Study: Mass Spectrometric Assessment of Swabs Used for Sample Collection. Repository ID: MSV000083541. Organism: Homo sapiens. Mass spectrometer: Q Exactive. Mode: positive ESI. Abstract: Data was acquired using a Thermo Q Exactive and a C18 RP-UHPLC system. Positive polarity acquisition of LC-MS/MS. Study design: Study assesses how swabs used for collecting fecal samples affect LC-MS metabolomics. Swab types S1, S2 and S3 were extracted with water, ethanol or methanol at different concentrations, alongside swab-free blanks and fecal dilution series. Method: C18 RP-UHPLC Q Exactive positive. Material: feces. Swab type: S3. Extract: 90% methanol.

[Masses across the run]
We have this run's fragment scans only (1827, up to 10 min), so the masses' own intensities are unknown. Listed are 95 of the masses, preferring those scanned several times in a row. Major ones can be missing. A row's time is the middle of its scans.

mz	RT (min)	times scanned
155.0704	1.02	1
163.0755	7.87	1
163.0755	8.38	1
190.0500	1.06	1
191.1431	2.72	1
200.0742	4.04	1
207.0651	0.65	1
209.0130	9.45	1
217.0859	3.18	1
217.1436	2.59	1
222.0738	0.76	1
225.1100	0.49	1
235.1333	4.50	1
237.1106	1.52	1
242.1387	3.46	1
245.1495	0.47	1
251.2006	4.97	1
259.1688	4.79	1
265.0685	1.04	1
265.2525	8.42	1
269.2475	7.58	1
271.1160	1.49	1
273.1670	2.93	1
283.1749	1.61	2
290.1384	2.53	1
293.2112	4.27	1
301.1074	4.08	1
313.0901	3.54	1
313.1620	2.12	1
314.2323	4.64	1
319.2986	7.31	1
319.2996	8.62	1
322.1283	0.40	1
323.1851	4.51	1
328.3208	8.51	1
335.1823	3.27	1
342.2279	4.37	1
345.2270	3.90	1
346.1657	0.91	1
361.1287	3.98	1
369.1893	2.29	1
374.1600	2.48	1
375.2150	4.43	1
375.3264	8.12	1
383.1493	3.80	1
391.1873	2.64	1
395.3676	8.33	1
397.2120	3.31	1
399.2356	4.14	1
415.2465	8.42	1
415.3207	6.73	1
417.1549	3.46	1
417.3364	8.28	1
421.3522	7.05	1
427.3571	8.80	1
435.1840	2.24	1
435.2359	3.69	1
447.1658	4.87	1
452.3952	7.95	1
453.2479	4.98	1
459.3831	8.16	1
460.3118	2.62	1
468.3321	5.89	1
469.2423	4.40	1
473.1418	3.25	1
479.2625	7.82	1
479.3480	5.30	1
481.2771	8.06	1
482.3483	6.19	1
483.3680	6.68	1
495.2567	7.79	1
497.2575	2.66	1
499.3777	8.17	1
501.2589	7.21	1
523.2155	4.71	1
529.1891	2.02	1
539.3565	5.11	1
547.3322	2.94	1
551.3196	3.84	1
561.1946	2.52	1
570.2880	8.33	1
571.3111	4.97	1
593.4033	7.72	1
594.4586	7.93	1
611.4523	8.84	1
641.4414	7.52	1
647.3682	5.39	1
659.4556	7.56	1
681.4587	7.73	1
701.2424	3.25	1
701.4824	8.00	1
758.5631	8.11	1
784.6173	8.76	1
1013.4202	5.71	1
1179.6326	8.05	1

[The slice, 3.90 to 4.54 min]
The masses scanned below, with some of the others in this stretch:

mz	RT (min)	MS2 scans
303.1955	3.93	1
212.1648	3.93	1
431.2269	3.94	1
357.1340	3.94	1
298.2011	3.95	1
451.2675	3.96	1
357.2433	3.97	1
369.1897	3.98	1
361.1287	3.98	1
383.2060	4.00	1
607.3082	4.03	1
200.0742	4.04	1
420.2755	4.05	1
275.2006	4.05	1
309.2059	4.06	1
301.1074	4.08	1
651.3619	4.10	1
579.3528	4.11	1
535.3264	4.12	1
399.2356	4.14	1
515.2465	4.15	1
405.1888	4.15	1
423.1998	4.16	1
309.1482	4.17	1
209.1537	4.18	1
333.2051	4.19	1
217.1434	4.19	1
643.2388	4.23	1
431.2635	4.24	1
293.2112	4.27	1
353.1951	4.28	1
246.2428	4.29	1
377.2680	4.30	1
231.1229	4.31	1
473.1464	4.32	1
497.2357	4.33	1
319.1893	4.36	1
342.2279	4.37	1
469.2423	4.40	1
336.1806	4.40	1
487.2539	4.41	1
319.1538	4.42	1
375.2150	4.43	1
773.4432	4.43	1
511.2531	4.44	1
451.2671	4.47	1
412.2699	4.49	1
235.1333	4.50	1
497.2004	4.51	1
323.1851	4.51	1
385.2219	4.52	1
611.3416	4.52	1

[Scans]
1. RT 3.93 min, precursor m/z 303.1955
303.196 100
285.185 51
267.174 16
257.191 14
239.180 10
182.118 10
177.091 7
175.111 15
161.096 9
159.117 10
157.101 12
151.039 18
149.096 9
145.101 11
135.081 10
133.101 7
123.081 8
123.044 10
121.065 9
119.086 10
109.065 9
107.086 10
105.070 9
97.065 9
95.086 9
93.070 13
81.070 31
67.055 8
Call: Ion formula C19H27O3+; adduct and structure open. Confidence 1.00.
Peak formulas, by exact mass: 303.196 C19H27O3+ precursor; 285.185 C19H25O2+ (H2O lost); 267.174 C19H23O+ (2 H2O lost); 257.191 C18H25O+ (CH2O2 lost); 239.180 C18H23+ (CH2O2 + H2O lost); 177.091 C11H13O2+ (C8H14O lost); 175.111 C12H15O+ (C7H12O2 lost); 161.096 C11H13O+ (C8H14O2 lost); 159.117 C12H15+ (C7H12O3 lost); 157.101 C12H13+ (C7H14O3 lost); 151.039 C8H7O3+ (C11H20 lost); 149.096 C10H13O+ (C9H14O2 lost); 145.101 C11H13+ (C8H14O3 lost); 135.081 C9H11O+ (C10H16O2 lost); 123.081 C8H11O+ (C11H16O2 lost); 123.044 C7H7O2+ (C12H20O lost); 121.065 C8H9O+ (C11H18O2 lost); 119.086 C9H11+ (C10H16O3 lost); 109.065 C7H9O+ (C12H18O2 lost); 107.086 C8H11+ (C11H16O3 lost); 105.070 C8H9+ (C11H18O3 lost); 97.065 C6H9O+; 95.086 C7H11+; 93.070 C7H9+; 81.070 C6H9+; 67.055 C5H7+

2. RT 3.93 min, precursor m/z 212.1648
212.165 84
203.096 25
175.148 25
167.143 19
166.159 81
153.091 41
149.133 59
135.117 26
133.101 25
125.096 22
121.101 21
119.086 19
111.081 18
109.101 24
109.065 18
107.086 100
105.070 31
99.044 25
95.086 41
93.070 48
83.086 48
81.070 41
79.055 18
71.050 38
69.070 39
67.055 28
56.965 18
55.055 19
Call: Ion formula C12H22NO2+; adduct and structure open. Confidence 1.00.
Peak formulas, by exact mass: 212.165 C12H22NO2+ precursor; 167.143 C11H19O+ (CH3NO lost); 166.159 C11H20N+ (CH2O2 lost); 153.091 C9H13O2+ (C3H9N lost); 149.133 C11H17+ (CH5NO2 lost); 135.117 C10H15+ (C2H7NO2 lost); 119.086 C9H11+; 111.081 C7H11O+ (C5H11NO lost); 109.101 C8H13+ (C4H9NO2 lost); 109.065 C7H9O+ (C5H13NO lost); 107.086 C8H11+ (C4H11NO2 lost); 105.070 C8H9+; 99.044 C5H7O2+ (C7H15N lost); 95.086 C7H11+ (C5H11NO2 lost); 93.070 C7H9+ (C5H13NO2 lost); 83.086 C6H11+ (C6H11NO2 lost); 81.070 C6H9+ (C6H13NO2 lost); 79.055 C6H7+ (C6H15NO2 lost); 71.050 C4H7O+ (C8H15NO lost); 69.070 C5H9+ (C7H13NO2 lost); 67.055 C5H7+ (C7H15NO2 lost); 55.055 C4H7+ (C8H15NO2 lost)

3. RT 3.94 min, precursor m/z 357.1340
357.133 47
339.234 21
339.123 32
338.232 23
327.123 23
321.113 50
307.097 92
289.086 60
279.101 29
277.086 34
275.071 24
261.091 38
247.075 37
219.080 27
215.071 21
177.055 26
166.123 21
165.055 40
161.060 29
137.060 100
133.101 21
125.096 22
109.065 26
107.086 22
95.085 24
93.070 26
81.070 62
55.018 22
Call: Ion formula C20H21O6+; adduct and structure open. Confidence 0.94.
Peak formulas, by exact mass: 357.133 C20H21O6+ precursor; 339.123 C20H19O5+ (H2O lost); 327.123 C19H19O5+ (CH2O lost); 321.113 C20H17O4+ (2 H2O lost); 307.097 C19H15O4+; 289.086 C19H13O3+; 279.101 C18H15O3+ (C2H6O3 lost); 277.086 C18H13O3+; 275.071 C18H11O3+; 261.091 C18H13O2+; 247.075 C17H11O2+; 219.080 C16H11O+ (C4H10O5 lost); 215.071 C13H11O3+ (C7H10O3 lost); 177.055 C10H9O3+ (C10H12O3 lost); 165.055 C9H9O3+ (C11H12O3 lost); 161.060 C10H9O2+ (C10H12O4 lost); 137.060 C8H9O2+; 109.065 C7H9O+; 107.086 C8H11+; 95.085 C7H11+; 93.070 C7H9+; 81.070 C6H9+; 55.018 C3H3O+
Structure candidates for C20H20O6 [M+H]+, most likely first: Balanophonin, COc1cc(C2Oc3c(OC)cc(C=CC=O)cc3C2CO)ccc1O, p=0.09; COc1cc2c(cc1O)-c1c(OC)cc(C=CC=O)cc1C(CO)C2O, p=0.03; not listed, p=0.88

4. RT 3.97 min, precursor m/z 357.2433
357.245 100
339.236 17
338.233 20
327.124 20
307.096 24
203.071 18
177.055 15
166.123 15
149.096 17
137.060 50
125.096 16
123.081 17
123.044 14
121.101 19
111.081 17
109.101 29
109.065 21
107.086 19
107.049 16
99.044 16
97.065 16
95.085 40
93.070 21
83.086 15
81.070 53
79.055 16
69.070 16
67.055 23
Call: Tentative formulas, best first: C23H33O3+ 0.74. If C23H33O3+: assigned ions: 203.071 C12H11O3+, 177.055 C10H9O3+, 149.096 C10H13O+, 137.060 C8H9O2+, 123.081 C8H11O+, 123.044 C7H7O2+, 111.081 C7H11O+, 109.101 C8H13+, 109.065 C7H9O+, 107.086 C8H11+, 107.049 C7H7O+, 99.044 C5H7O2+, 97.065 C6H9O+, 95.085 C7H11+, 93.070 C7H9+, 83.086 C6H11+, 81.070 C6H9+, 79.055 C6H7+, 69.070 C5H9+, 67.055 C5H7+. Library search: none.

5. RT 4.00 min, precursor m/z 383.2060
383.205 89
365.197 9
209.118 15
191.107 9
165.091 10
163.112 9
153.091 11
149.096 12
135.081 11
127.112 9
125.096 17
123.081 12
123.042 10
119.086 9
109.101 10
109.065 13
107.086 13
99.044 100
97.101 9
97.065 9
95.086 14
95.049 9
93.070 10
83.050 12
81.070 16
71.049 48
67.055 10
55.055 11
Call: Tentative composition C20H31O7+. This ion alone may not settle the call. Confidence 0.80.
Peak formulas, by exact mass: 383.205 C20H31O7+ precursor; 365.197 C20H29O6+ (H2O lost); 209.118 C12H17O3+ (C8H14O4 lost); 191.107 C12H15O2+ (C8H16O5 lost); 165.091 C10H13O2+; 163.112 C11H15O+; 153.091 C9H13O2+; 149.096 C10H13O+; 135.081 C9H11O+; 127.112 C8H15O+; 123.081 C8H11O+; 119.086 C9H11+; 109.101 C8H13+; 109.065 C7H9O+; 107.086 C8H11+; 99.044 C5H7O2+; 97.101 C7H13+; 97.065 C6H9O+; 95.086 C7H11+; 95.049 C6H7O+; 93.070 C7H9+; 83.050 C5H7O+; 81.070 C6H9+; 71.049 C4H7O+; 67.055 C5H7+; 55.055 C4H7+

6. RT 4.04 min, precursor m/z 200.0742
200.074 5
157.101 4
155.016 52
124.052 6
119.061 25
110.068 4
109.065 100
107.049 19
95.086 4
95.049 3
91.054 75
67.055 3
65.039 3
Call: Ion formula C9H14NO2S+; adduct and structure open. Confidence 1.00.
Peak formulas, by exact mass: 200.074 C9H14NO2S+ precursor; 155.016 C7H7O2S+ (C2H7N lost); 109.065 C7H9O+ (C2H5NOS lost); 107.049 C7H7O+ (C2H7NOS lost); 95.086 C7H11+ (C2H3NO2S lost); 91.054 C7H7+ (C2H7NO2S lost)

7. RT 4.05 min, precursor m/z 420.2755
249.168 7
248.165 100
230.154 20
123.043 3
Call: Tentative formulas, best first: C24H38NO5+ 0.19. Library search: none.

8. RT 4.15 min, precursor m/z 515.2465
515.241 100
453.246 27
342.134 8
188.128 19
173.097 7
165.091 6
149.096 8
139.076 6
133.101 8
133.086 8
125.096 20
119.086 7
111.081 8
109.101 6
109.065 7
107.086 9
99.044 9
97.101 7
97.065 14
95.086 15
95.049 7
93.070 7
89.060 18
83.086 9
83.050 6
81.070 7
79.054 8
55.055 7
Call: By mass alone: 149.096 C10H13O+, 119.086 C9H11+, 111.081 C7H11O+, 109.101 C8H13+, 109.065 C7H9O+, 107.086 C8H11+, 99.044 C5H7O2+, 97.101 C7H13+, 97.065 C6H9O+, 95.086 C7H11+, 95.049 C6H7O+, 93.070 C7H9+, 89.060 C4H9O2+, 83.086 C6H11+, 83.050 C5H7O+, 81.070 C6H9+, 79.054 C6H7+, 55.055 C4H7+. Possible markers: 89.060 (polyethylene glycol unit). No confident formula. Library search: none.

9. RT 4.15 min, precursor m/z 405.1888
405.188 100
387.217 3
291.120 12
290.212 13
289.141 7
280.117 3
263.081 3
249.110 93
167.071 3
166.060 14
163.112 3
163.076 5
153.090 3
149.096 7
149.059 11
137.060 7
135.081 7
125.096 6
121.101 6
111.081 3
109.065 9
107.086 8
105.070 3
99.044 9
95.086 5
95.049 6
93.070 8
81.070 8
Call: Likely formula C20H30O7 ([M+Na]+, ion C20H30NaO7+). Confidence 0.90.
Peak formulas, by exact mass: 405.188 C20H30NaO7+ precursor; 291.120 C14H20NaO5+ (C6H10O2 lost); 289.141 C15H22NaO4+ (C5H8O3 lost); 249.110 C12H18NaO4+ (C8H12O3 lost); 163.076 C10H11O2+; 149.096 C10H13O+; 149.059 C9H9O2+; 137.060 C8H9O2+; 135.081 C9H11O+; 109.065 C7H9O+; 107.086 C8H11+; 99.044 C5H7O2+; 95.086 C7H11+; 95.049 C6H7O+; 93.070 C7H9+; 81.070 C6H9+
Structure candidates for C20H30O7 [M+Na]+, most likely first: Botcinin I, CCCCC(=O)C=CC(=O)OC1C(C)OC2(C)C(O)C(C)C(=O)OC2C1C, p=0.24; not listed, p=0.76

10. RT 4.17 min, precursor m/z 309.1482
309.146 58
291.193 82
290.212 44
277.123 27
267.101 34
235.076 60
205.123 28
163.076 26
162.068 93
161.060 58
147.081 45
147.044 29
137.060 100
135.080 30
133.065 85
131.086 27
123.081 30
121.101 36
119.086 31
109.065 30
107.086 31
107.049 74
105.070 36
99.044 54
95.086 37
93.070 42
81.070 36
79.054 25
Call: Tentative composition C20H21O3+. Confidence 0.56.
Peak formulas, by exact mass: 309.146 C20H21O3+ precursor; 277.123 C19H17O2+ (CH4O lost); 267.101 C17H15O3+ (C3H6 lost); 235.076 C16H11O2+ (C4H10O lost); 205.123 C13H17O2+ (C7H4O lost); 163.076 C10H11O2+ (C10H10O lost); 162.068 C10H10O2+•; 161.060 C10H9O2+ (C10H12O lost); 147.081 C10H11O+ (C10H10O2 lost); 147.044 C9H7O2+ (C11H14O lost); 137.060 C8H9O2+ (C12H12O lost); 135.080 C9H11O+ (C11H10O2 lost); 133.065 C9H9O+ (C11H12O2 lost); 131.086 C10H11+ (C10H10O3 lost); 123.081 C8H11O+ (C12H10O2 lost); 119.086 C9H11+ (C11H10O3 lost); 109.065 C7H9O+; 107.086 C8H11+; 107.049 C7H7O+; 105.070 C8H9+; 99.044 C5H7O2+; 95.086 C7H11+; 93.070 C7H9+; 81.070 C6H9+; 79.054 C6H7+

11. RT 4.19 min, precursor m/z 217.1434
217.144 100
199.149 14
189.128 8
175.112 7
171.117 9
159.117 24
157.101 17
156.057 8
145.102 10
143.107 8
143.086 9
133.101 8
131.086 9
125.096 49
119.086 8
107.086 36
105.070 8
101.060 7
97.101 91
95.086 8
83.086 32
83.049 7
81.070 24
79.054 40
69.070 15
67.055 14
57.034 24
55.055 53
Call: Ion formula C11H21O4+; adduct and structure open. Confidence 1.00.
Peak formulas, by exact mass: 217.144 C11H21O4+ precursor; 145.102 C11H13+; 143.107 C8H15O2+ (C3H6O2 lost); 131.086 C10H11+; 119.086 C9H11+; 107.086 C8H11+; 105.070 C8H9+; 101.060 C5H9O2+ (C6H12O2 lost); 97.101 C7H13+ (C4H8O4 lost); 95.086 C7H11+ (C4H10O4 lost); 83.086 C6H11+ (C5H10O4 lost); 83.049 C5H7O+ (C6H14O3 lost); 81.070 C6H9+ (C5H12O4 lost); 79.054 C6H7+; 69.070 C5H9+ (C6H12O4 lost); 67.055 C5H7+ (C6H14O4 lost); 57.034 C3H5O+ (C8H16O3 lost); 55.055 C4H7+ (C7H14O4 lost)

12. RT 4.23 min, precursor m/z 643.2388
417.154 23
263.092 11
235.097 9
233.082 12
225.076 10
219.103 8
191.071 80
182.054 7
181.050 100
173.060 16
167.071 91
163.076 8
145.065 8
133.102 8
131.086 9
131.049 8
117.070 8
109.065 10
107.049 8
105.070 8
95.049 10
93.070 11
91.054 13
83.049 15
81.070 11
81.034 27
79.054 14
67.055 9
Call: Likely formula C33H38O13 ([M+H]+, ion C33H39O13+). Confidence 0.88.
Peak formulas, by exact mass: 417.154 C22H25O8+; 263.092 C14H15O5+; 235.097 C13H15O4+; 233.082 C13H13O4+; 225.076 C11H13O5+; 219.103 C13H15O3+; 191.071 C11H11O3+; 181.050 C9H9O4+; 173.060 C11H9O2+; 167.071 C9H11O3+; 163.076 C10H11O2+; 145.065 C10H9O+; 131.086 C10H11+; 131.049 C9H7O+; 117.070 C9H9+; 109.065 C7H9O+; 107.049 C7H7O+; 105.070 C8H9+; 95.049 C6H7O+; 93.070 C7H9+; 91.054 C7H7+; 83.049 C5H7O+; 81.070 C6H9+; 81.034 C5H5O+; 79.054 C6H7+; 67.055 C5H7+

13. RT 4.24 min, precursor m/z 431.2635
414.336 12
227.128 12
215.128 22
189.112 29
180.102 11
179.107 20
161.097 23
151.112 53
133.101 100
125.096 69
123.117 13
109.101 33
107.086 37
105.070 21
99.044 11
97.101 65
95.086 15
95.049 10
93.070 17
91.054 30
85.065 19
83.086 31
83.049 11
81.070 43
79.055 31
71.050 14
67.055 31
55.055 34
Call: Likely formula C22H38O8 ([M+H]+, ion C22H39O8+). Confidence 0.81.
Peak formulas, by exact mass: 227.128 C12H19O4+; 215.128 C11H19O4+; 189.112 C9H17O4+; 179.107 C11H15O2+; 161.097 C11H13O+; 151.112 C10H15O+; 123.117 C9H15+; 109.101 C8H13+; 107.086 C8H11+; 105.070 C8H9+; 99.044 C5H7O2+; 97.101 C7H13+; 95.086 C7H11+; 95.049 C6H7O+; 93.070 C7H9+; 91.054 C7H7+; 85.065 C5H9O+; 83.086 C6H11+; 83.049 C5H7O+; 81.070 C6H9+; 79.055 C6H7+; 71.050 C4H7O+; 67.055 C5H7+; 55.055 C4H7+

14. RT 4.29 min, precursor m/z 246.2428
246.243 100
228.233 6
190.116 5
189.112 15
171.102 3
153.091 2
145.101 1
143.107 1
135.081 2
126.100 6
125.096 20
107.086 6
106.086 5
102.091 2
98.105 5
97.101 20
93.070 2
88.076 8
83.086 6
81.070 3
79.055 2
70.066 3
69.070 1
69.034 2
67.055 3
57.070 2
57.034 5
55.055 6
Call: Ion formula C14H32NO2+; adduct and structure open. Confidence 0.99.
Peak formulas, by exact mass: 246.243 C14H32NO2+ precursor; 228.233 C14H30NO+ (H2O lost); 107.086 C8H11+; 97.101 C7H13+; 93.070 C7H9+; 83.086 C6H11+; 81.070 C6H9+; 79.055 C6H7+; 69.070 C5H9+; 69.034 C4H5O+; 67.055 C5H7+; 57.070 C4H9+ (C10H23NO2 lost); 57.034 C3H5O+; 55.055 C4H7+

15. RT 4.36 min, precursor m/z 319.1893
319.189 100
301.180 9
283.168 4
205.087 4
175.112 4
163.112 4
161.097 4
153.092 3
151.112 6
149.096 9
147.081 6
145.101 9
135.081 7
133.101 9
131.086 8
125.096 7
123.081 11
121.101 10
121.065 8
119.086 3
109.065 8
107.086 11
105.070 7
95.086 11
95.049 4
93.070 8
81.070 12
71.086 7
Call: Ion formula C19H27O4+; adduct and structure open. Confidence 0.96.
Peak formulas, by exact mass: 319.189 C19H27O4+ precursor; 301.180 C19H25O3+ (H2O lost); 205.087 C12H13O3+ (C7H14O lost); 175.112 C12H15O+ (C7H12O3 lost); 163.112 C11H15O+ (C8H12O3 lost); 161.097 C11H13O+ (C8H14O3 lost); 153.092 C9H13O2+ (C10H14O2 lost); 151.112 C10H15O+ (C9H12O3 lost); 149.096 C10H13O+ (C9H14O3 lost); 147.081 C10H11O+ (C9H16O3 lost); 145.101 C11H13+ (C8H14O4 lost); 135.081 C9H11O+ (C10H16O3 lost); 131.086 C10H11+ (C9H16O4 lost); 123.081 C8H11O+ (C11H16O3 lost); 121.065 C8H9O+ (C11H18O3 lost); 119.086 C9H11+; 109.065 C7H9O+; 107.086 C8H11+; 105.070 C8H9+; 95.086 C7H11+; 95.049 C6H7O+; 93.070 C7H9+; 81.070 C6H9+; 71.086 C5H11+

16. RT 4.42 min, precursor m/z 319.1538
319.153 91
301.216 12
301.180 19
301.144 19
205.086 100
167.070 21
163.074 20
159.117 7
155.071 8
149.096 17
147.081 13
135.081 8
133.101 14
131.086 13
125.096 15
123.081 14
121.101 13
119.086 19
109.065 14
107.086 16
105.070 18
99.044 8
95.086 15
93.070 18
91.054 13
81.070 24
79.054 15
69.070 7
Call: Ion formula C18H23O5+; adduct and structure open. Confidence 0.94.
Peak formulas, by exact mass: 319.153 C18H23O5+ precursor; 301.144 C18H21O4+ (H2O lost); 205.086 C12H13O3+ (C6H10O2 lost); 167.070 C9H11O3+ (C9H12O2 lost); 159.117 C12H15+ (C6H8O5 lost); 155.071 C8H11O3+ (C10H12O2 lost); 149.096 C10H13O+ (C8H10O4 lost); 147.081 C10H11O+ (C8H12O4 lost); 135.081 C9H11O+ (C9H12O4 lost); 131.086 C10H11+ (C8H12O5 lost); 123.081 C8H11O+ (C10H12O4 lost); 119.086 C9H11+; 109.065 C7H9O+; 107.086 C8H11+; 105.070 C8H9+; 99.044 C5H7O2+; 95.086 C7H11+; 93.070 C7H9+; 91.054 C7H7+; 81.070 C6H9+; 79.054 C6H7+; 69.070 C5H9+

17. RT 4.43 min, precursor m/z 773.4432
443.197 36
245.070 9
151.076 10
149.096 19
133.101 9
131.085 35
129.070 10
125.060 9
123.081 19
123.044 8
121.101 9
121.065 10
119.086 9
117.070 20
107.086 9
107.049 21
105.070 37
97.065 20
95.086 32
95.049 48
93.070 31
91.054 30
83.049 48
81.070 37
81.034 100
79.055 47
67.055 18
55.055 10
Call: By mass alone: 151.076 C9H11O2+, 149.096 C10H13O+, 131.085 C10H11+, 129.070 C10H9+, 125.060 C7H9O2+, 123.081 C8H11O+, 123.044 C7H7O2+, 121.065 C8H9O+, 119.086 C9H11+, 117.070 C9H9+, 107.086 C8H11+, 107.049 C7H7O+, 105.070 C8H9+, 97.065 C6H9O+, 95.086 C7H11+, 95.049 C6H7O+, 93.070 C7H9+, 91.054 C7H7+, 83.049 C5H7O+, 81.070 C6H9+, 81.034 C5H5O+, 79.055 C6H7+, 67.055 C5H7+, 55.055 C4H7+. Possible markers: 91.054 (benzyl or tropylium). No confident formula. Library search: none. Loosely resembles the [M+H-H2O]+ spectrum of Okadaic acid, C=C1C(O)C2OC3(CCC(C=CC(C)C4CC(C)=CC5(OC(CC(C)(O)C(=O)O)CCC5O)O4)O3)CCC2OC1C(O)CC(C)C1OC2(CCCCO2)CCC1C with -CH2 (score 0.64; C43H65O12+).

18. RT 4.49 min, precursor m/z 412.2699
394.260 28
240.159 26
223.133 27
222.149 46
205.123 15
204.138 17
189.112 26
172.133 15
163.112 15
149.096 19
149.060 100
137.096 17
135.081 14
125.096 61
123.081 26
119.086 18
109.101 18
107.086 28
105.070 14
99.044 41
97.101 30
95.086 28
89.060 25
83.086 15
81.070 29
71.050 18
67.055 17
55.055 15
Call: Tentative composition C22H38NO6+. Confidence 0.81.
Peak formulas, by exact mass: 394.260 C22H36NO5+ (H2O lost); 240.159 C13H22NO3+ (C9H16O3 lost); 223.133 C13H19O3+ (C9H19NO3 lost); 222.149 C13H20NO2+ (C9H18O4 lost); 205.123 C13H17O2+; 204.138 C13H18NO+; 189.112 C9H17O4+; 172.133 C9H18NO2+; 163.112 C11H15O+; 149.096 C10H13O+; 149.060 C9H9O2+; 137.096 C9H13O+; 135.081 C9H11O+; 123.081 C8H11O+; 119.086 C9H11+; 109.101 C8H13+; 107.086 C8H11+; 105.070 C8H9+; 99.044 C5H7O2+; 97.101 C7H13+; 95.086 C7H11+; 83.086 C6H11+; 81.070 C6H9+; 71.050 C4H7O+; 67.055 C5H7+; 55.055 C4H7+

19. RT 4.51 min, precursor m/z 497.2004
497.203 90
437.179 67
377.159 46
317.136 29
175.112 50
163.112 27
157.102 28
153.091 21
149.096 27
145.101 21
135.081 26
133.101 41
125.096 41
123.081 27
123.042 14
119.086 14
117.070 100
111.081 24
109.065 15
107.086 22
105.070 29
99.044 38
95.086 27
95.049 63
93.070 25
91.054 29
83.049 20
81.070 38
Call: Likely formula C22H34O11 ([M+Na]+, ion C22H34NaO11+). Confidence 0.95.
Peak formulas, by exact mass: 497.203 C22H34NaO11+ precursor; 437.179 C20H30NaO9+ (C2H4O2 lost); 317.136 C16H22NaO5+ (C6H12O6 lost); 175.112 C12H15O+; 163.112 C11H15O+; 157.102 C12H13+; 153.091 C9H13O2+; 149.096 C10H13O+; 145.101 C11H13+; 135.081 C9H11O+; 123.081 C8H11O+; 123.042 C5H8NaO2+; 119.086 C9H11+; 117.070 C9H9+; 111.081 C7H11O+; 109.065 C7H9O+; 107.086 C8H11+; 105.070 C8H9+; 99.044 C5H7O2+; 95.086 C7H11+; 95.049 C6H7O+; 93.070 C7H9+; 91.054 C7H7+; 83.049 C5H7O+; 81.070 C6H9+

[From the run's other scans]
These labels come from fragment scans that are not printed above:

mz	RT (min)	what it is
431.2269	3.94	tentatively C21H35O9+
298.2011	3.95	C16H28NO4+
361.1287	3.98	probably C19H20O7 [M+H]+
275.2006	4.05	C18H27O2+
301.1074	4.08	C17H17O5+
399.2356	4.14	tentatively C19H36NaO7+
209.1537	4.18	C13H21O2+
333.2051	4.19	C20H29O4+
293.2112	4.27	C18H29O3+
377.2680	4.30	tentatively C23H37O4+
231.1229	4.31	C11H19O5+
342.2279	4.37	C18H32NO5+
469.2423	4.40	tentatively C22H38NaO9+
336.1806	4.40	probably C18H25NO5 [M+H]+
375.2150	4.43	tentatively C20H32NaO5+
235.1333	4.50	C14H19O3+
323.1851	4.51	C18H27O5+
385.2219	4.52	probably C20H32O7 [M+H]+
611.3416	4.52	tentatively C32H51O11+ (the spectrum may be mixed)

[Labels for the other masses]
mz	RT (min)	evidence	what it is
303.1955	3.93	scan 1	C19H27O3+
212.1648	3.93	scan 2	C12H22NO2+
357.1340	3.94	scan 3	C20H21O6+
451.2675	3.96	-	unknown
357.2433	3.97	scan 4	unknown
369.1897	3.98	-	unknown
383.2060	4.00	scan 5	tentatively C20H31O7+
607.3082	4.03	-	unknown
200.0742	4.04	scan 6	C9H14NO2S+
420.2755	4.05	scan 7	unknown
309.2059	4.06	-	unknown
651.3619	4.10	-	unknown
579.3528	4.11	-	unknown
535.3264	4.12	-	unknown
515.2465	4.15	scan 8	unknown
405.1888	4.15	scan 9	probably C20H30O7 [M+Na]+
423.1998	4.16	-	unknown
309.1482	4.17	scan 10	tentatively C20H21O3+
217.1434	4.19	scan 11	C11H21O4+
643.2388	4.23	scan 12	probably C33H38O13 [M+H]+
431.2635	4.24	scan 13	probably C22H38O8 [M+H]+
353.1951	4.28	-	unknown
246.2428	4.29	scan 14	C14H32NO2+
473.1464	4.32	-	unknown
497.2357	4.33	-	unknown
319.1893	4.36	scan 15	C19H27O4+
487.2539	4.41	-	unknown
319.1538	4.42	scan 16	C18H23O5+
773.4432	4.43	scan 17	unknown
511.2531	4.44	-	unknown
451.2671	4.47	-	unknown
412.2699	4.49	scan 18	tentatively C22H38NO6+
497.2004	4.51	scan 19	probably C22H34O11 [M+Na]+